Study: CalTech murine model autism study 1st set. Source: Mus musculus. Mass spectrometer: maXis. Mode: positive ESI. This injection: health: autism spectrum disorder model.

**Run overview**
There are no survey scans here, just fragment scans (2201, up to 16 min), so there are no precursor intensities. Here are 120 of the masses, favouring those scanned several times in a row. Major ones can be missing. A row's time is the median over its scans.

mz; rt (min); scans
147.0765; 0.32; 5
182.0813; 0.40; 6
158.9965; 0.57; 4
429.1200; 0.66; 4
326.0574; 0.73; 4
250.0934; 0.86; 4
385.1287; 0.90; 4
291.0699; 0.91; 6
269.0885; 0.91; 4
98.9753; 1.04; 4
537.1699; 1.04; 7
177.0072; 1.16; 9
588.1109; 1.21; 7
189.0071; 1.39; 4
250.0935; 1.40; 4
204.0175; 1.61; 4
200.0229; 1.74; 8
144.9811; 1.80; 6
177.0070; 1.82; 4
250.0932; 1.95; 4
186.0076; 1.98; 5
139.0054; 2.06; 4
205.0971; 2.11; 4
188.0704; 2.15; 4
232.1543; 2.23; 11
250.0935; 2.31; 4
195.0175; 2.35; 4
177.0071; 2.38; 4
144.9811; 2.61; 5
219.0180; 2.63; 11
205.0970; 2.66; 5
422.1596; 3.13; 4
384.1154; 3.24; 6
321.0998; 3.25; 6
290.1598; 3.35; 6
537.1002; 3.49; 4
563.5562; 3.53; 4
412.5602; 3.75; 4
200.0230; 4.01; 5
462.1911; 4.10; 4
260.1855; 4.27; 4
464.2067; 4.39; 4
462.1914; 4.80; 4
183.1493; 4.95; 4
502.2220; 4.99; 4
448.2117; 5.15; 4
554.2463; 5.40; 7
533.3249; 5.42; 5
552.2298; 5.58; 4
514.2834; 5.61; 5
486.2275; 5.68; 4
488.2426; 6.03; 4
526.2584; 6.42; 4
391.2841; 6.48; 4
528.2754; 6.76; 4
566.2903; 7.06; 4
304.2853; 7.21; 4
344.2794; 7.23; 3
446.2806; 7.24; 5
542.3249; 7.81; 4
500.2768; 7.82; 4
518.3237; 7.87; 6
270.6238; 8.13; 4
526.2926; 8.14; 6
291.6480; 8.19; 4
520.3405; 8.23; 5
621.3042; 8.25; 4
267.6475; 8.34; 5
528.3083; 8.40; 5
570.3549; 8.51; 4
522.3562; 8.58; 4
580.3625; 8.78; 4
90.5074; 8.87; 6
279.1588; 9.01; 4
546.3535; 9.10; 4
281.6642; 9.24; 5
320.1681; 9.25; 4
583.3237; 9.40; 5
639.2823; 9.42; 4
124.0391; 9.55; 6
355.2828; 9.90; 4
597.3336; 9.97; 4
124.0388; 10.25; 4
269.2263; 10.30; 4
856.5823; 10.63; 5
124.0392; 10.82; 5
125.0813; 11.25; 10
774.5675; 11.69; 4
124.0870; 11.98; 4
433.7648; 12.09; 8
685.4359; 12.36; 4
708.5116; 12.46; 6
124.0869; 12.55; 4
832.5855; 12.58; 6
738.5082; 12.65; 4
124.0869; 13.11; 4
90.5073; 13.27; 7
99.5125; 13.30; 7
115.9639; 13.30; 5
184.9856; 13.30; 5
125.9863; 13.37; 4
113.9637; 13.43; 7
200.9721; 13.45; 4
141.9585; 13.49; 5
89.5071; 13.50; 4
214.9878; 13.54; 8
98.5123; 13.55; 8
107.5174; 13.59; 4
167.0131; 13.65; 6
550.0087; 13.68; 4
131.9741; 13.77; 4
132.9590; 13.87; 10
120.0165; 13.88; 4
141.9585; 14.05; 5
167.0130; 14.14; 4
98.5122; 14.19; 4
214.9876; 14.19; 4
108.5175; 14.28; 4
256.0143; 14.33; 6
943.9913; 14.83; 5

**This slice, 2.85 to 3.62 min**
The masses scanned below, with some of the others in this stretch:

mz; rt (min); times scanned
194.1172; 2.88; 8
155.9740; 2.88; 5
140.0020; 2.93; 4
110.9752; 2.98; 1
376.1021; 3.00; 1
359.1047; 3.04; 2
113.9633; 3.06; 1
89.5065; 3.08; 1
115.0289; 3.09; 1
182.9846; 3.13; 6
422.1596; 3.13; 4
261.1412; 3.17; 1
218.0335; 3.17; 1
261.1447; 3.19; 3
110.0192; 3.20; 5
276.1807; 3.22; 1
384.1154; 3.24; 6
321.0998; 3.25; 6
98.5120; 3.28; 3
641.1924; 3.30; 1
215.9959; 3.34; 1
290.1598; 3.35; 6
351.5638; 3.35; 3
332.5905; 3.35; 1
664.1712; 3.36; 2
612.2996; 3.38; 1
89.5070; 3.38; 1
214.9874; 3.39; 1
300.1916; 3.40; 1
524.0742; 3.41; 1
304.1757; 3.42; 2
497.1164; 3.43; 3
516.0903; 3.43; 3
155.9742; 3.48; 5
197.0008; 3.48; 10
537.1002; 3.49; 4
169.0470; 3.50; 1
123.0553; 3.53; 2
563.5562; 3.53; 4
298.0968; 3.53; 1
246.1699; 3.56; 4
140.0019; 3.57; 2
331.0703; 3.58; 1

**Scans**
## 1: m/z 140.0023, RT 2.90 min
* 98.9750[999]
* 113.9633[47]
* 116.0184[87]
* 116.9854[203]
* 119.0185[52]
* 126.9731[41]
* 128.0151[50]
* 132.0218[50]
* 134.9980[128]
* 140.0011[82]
Reads as inorganic or metal-containing ion. (p = 0.80)

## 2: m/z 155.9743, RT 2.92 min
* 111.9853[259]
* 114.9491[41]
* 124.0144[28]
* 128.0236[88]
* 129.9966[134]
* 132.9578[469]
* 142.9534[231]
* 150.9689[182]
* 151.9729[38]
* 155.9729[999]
Reads as inorganic or metal-containing ion. (p = 0.80)

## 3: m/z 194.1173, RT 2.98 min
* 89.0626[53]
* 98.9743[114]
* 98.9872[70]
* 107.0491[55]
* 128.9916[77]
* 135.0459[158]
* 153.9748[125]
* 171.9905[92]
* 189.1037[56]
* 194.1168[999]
Tentative composition C11H16NO2+.

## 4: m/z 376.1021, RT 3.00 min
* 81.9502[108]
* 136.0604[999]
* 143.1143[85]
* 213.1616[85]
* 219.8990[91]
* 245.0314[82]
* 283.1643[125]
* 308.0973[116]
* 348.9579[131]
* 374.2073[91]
Likely formula C12H18N5O7P ([M+H]+, ion C12H19N5O7P+). (p = 0.90). Likely class: Purine nucleotides. This scan alone may not settle the call.
Structure candidates for C12H18N5O7P [M+H]+, most likely first: 21% CCOP(=O)(O)OCC1OC(n2cnc3c(N)ncnc32)C(O)C1O | 79% other

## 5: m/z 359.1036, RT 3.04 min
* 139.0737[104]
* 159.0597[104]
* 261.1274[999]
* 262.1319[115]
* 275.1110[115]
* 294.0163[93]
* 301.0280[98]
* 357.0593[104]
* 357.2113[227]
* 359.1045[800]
Likely formula C11H23N2O7PS ([M+H]+, ion C11H24N2O7PS+). (p = 0.89).
Structure candidates for C11H23N2O7PS [M+H]+, most likely first: 47% Phosphopantetheine, CC(C)(COP(=O)(O)O)C(O)C(=O)NCCC(=O)NCCS | 3% 4'-Phosphopantetheine, CC(C)(COO[PH](=O)O)C(O)C(=O)NCCC(=O)NCCS | 50% other
Assigned peaks: 359.1045 C11H24N2O7PS+ precursor | 261.1274 C11H21N2O3S+ (loss of H3PO4) | 139.0737 C8H11O2+

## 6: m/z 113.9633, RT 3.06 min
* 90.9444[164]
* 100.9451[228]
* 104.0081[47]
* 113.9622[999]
Reads as inorganic or metal-containing ion. (p = 0.80)

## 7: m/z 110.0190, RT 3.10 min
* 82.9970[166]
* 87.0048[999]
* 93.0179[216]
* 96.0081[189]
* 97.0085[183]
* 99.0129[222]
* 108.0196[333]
Reads as inorganic or metal-containing ion. (p = 0.81)

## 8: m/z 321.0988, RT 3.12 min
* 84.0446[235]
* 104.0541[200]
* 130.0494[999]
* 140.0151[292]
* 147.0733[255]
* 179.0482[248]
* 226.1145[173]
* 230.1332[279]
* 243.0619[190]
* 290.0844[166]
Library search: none. No confident formula.

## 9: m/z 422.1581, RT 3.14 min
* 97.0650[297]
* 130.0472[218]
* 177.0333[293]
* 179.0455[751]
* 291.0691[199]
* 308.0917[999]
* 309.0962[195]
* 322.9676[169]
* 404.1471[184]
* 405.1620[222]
Tentative composition C16H28N3O8S+. This scan alone may not settle the call. (p = 0.73).
Assigned peaks: 404.1471 C16H26N3O7S+ (loss of H2O) | 179.0455 C8H7N2O3+ | 97.0650 C6H9O+

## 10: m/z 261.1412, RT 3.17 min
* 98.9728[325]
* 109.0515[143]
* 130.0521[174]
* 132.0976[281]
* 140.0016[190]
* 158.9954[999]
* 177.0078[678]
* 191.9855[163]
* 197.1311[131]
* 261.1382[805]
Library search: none. No confident formula. Losses from the precursor: C5H7NO3 to 132.0976.

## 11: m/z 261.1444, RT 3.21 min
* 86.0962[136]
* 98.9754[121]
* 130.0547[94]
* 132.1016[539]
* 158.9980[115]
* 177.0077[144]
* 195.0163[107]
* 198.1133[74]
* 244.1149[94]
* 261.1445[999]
Tentatively gamma-Glutamylleucine, CC(C)CC(NC(=O)CCC(N)C(=O)O)C(=O)O or a related isomer (C11H20N2O5, [M+H]+).

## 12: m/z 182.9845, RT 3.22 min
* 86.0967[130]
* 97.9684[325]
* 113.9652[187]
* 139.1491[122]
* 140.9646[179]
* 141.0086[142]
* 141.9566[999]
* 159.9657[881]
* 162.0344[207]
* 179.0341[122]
Reads as inorganic or metal-containing ion. This scan alone may not settle the call. (p = 0.76)

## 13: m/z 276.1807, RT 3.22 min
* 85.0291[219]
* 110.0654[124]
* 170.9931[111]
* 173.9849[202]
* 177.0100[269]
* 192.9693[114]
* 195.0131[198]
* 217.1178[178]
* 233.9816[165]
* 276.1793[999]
Composition C13H26NO5+; not identified further. This scan alone may not settle the call. Some main peaks are unassigned, so the spectrum may be mixed.

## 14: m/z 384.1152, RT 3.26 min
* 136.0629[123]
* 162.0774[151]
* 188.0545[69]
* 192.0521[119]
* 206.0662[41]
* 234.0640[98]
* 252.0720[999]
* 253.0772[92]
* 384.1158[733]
S-N6-succinyladenosine, C14H17N5O8, [M+H]+, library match (level 2). SMILES O=C(O)CC(Nc1ncnc2c1ncn2C1OC(CO)C(O)C1O)C(=O)O. Belongs to Nucleosides, nucleotides, and analogues > Purine nucleosides.
Assigned peaks: 384.1158 C14H18N5O8+ precursor | 252.0720 C9H10N5O4+ (*n1cnc2c(NC(CC(=O)O)C(=O)O)ncnc21) | 188.0545 C7H10NO5+ (loss of C7H8N4O3) | 162.0774 C7H8N5+ | 136.0629 C7H8N2O+•

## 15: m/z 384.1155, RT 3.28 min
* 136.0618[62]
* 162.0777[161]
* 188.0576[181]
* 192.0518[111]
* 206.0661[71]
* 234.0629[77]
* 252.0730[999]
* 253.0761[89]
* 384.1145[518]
C14H17N5O8, seen as [M+H]+. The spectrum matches S-N6-succinyladenosine, O=C(O)C(CC(=O)O)Nc1ncnc2c1ncn2C1OC(CO)C(O)C1O (MSI level 2). Belongs to Purine nucleosides.
Assigned peaks: 384.1145 C14H18N5O8+ precursor | 192.0518 C7H6N5O2+ (loss of C7H12O6) | 188.0576 C10H8N2O2+• | 162.0777 C7H8N5+ | 136.0618 C5H6N5+ protonated adenine

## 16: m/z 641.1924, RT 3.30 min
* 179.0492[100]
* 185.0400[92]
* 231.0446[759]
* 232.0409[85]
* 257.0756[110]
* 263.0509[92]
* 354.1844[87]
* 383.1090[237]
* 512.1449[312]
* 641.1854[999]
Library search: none. No confident formula.

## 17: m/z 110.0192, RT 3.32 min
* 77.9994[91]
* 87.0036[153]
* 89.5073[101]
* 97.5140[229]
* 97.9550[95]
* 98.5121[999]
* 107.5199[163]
Reads as inorganic or metal-containing ion. This scan alone may not settle the call. (p = 0.79)

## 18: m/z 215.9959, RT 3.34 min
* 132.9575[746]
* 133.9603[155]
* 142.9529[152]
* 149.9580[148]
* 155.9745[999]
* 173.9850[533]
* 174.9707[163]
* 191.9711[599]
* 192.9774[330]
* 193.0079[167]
Reads as inorganic or metal-containing ion. (p = 0.80)

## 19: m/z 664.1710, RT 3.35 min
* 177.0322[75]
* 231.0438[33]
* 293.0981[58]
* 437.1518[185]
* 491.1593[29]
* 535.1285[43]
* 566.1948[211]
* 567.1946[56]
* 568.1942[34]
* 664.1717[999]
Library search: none. No confident formula. Losses from the precursor: H3PO4 to 566.1948, C5H7NO3 to 535.1285.

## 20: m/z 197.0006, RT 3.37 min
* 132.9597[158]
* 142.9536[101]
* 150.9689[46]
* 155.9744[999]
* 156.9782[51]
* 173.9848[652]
Reads as inorganic or metal-containing ion. (p = 0.80)

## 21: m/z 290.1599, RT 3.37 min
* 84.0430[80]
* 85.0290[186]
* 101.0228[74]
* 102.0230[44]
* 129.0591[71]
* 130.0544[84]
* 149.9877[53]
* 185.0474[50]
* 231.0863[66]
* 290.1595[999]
acylcarnitine; CAR 6:1;O2; C13H23NO6; [M+H]+.
Assigned peaks: 290.1595 C13H24NO6+ precursor | 231.0863 C10H15O6+ (loss of C3H9N) | 101.0228 C4H5O3+ (loss of C9H19NO3) | 85.0290 C4H5O2+ | 84.0430 C4H6NO+

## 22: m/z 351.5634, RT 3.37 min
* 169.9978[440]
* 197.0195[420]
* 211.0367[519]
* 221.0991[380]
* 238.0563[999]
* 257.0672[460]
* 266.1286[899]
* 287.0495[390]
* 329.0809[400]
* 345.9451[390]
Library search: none. No confident formula.

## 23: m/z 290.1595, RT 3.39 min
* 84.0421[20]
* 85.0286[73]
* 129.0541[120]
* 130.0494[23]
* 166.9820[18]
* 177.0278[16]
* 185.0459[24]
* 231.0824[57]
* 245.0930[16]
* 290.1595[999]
Likely formula C13H23NO6 ([M+H]+, ion C13H24NO6+). (p = 0.91). Likely class: Fatty Acyls.
Assigned peaks: 290.1595 C13H24NO6+ precursor | 130.0494 C5H8NO3+ (loss of C8H16O3) | 129.0541 C6H9O3+ (loss of C7H15NO3) | 85.0286 C4H5O2+

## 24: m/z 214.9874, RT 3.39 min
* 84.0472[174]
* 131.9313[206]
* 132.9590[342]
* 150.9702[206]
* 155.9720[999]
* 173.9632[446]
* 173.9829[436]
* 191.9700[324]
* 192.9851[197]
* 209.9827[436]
Reads as inorganic or metal-containing ion. This scan alone may not settle the call. (p = 0.78)

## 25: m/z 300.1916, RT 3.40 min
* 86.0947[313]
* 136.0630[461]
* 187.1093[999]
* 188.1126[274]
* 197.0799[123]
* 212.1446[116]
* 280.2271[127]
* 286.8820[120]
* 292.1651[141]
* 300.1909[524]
Likely formula C14H25N3O4 ([M+H]+, ion C14H26N3O4+). (p = 0.82).
Structure candidates for C14H25N3O4 [M+H]+, most likely first: 21% Ile-Pro-Ala, CCC(C)C(N)C(=O)N1CCCC1C(=O)NC(C)C(=O)O | 17% Leu-Pro-Ala, CC(C)CC(N)C(=O)N1CCCC1C(=O)NC(C)C(=O)O | 62% other
Assigned peaks: 300.1909 C14H26N3O4+ precursor | 197.0799 C10H13O4+ (loss of C4H13N3) | 187.1093 C11H13N3+• | 136.0630 C7H8N2O+•

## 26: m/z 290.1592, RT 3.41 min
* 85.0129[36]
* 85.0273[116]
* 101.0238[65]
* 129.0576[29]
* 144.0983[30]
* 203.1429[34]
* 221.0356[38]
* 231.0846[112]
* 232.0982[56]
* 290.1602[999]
Likely formula C13H23NO6 ([M+H]+, ion C13H24NO6+).

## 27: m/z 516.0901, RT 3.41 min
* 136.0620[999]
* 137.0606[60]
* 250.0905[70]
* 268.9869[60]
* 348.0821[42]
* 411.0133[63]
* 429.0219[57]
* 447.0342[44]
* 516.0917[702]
Likely formula C14H23N5O12P2 ([M+H]+, ion C14H24N5O12P2+). (p = 0.71).
Structure candidates for C14H23N5O12P2 [M+H]+, most likely first: 50% CC(O)C(O)COP(=O)(O)OP(=O)(O)OCC1OC(n2cnc3c(N)ncnc32)C(O)C1O | 50% other

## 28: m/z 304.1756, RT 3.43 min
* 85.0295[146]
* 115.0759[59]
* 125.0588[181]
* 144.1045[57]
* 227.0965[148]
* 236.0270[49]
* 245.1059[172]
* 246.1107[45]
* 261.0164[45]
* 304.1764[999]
Composition C14H26NO6+; not identified further. This scan alone may not settle the call.

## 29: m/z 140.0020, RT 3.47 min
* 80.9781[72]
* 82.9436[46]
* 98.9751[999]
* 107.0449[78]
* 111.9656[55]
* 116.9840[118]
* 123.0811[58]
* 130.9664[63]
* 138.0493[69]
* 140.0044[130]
Tentative composition C2H6NO4S+. This spectrum alone may not be enough to confirm it. (p = 0.67).
Assigned peaks: 98.9751 H3O4S+ (loss of C2H3N)

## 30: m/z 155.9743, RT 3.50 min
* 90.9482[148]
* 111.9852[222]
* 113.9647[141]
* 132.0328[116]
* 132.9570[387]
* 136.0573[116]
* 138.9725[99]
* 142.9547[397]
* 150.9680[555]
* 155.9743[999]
Reads as inorganic or metal-containing ion. (p = 0.80)

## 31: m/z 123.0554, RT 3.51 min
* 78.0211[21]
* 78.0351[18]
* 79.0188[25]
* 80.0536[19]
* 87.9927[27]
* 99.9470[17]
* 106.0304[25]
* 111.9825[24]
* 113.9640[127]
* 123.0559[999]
Tentative composition C6H7N2O+.

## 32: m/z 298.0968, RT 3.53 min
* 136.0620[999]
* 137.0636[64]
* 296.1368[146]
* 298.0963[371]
Tentatively 5'-methylthioadenosine, CSCC1OC(n2cnc3c(N)ncnc32)C(O)C1O (C11H15N5O3S, [M+H]+). (p = 0.58). Likely class: 5'-deoxyribonucleosides.
Structure candidates for C11H15N5O3S [M+H]+, most likely first: 58% 5'-methylthioadenosine, CSCC1OC(n2cnc3c(N)ncnc32)C(O)C1O | 9% CSC1C(O)C(CO)OC1n1cnc2c(N)ncnc21 | 33% other
Assigned peaks: 136.0620 C5H6N5+ (loss of C6H10O3S)

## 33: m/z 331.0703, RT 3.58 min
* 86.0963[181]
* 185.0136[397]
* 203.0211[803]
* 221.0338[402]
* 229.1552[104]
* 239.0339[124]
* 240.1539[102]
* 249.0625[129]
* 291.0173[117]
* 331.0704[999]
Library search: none. No confident formula. Losses from the precursor: C6H10O4 to 185.0136.

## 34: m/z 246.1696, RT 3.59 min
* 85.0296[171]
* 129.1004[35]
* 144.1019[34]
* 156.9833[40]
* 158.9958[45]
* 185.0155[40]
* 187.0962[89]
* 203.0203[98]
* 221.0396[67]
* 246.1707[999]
Tentative composition C12H24NO4+.

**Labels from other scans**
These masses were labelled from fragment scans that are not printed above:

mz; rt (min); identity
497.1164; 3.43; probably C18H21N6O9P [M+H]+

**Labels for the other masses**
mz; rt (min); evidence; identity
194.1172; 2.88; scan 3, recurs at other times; tentatively C11H16NO2+ (perhaps background, or a peak's tail)
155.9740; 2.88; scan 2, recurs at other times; probably an inorganic or metal-containing ion (perhaps background, or a peak's tail)
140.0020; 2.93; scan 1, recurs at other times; probably an inorganic or metal-containing ion (perhaps background, or a peak's tail)
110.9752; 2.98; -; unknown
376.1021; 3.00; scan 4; probably C12H18N5O7P [M+H]+
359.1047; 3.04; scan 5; probably C11H23N2O7PS [M+H]+
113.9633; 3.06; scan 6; probably an inorganic or metal-containing ion
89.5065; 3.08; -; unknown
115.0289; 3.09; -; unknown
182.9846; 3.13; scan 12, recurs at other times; probably an inorganic or metal-containing ion (perhaps background, or a peak's tail)
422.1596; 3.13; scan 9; tentatively C16H28N3O8S+
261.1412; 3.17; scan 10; unknown
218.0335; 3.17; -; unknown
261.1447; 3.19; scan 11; tentatively gamma-Glutamylleucine or an isomer, C11H20N2O5 [M+H]+
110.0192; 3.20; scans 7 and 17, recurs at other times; probably an inorganic or metal-containing ion (perhaps background, or a peak's tail)
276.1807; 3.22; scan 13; probably C13H26NO5+ (the spectrum may be mixed)
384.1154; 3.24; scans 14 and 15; putatively S-N6-succinyladenosine, C14H17N5O8 [M+H]+
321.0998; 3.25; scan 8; unknown
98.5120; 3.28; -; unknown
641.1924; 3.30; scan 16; unknown
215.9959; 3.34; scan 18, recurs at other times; probably an inorganic or metal-containing ion (perhaps background, or a peak's tail)
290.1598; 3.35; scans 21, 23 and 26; CAR 6:1;O2, C13H23NO6 [M+H]+
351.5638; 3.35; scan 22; unknown
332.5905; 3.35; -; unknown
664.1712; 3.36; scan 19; unknown
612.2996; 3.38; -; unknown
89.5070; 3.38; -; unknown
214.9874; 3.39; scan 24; probably an inorganic or metal-containing ion
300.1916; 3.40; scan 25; probably C14H25N3O4 [M+H]+
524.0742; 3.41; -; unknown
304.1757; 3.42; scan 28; probably C14H26NO6+
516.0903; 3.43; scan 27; probably C14H23N5O12P2 [M+H]+
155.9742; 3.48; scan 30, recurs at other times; probably an inorganic or metal-containing ion (perhaps background, or a peak's tail)
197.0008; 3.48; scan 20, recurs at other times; probably an inorganic or metal-containing ion (perhaps background, or a peak's tail)
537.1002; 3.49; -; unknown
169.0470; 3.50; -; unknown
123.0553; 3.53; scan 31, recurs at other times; tentatively C6H7N2O+ (perhaps background, or a peak's tail)
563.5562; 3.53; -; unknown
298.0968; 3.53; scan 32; tentatively 5'-methylthioadenosine, C11H15N5O3S [M+H]+
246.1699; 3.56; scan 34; tentatively C12H24NO4+
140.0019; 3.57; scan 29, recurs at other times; tentatively C2H6NO4S+ (perhaps background, or a peak's tail)
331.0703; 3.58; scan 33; unknown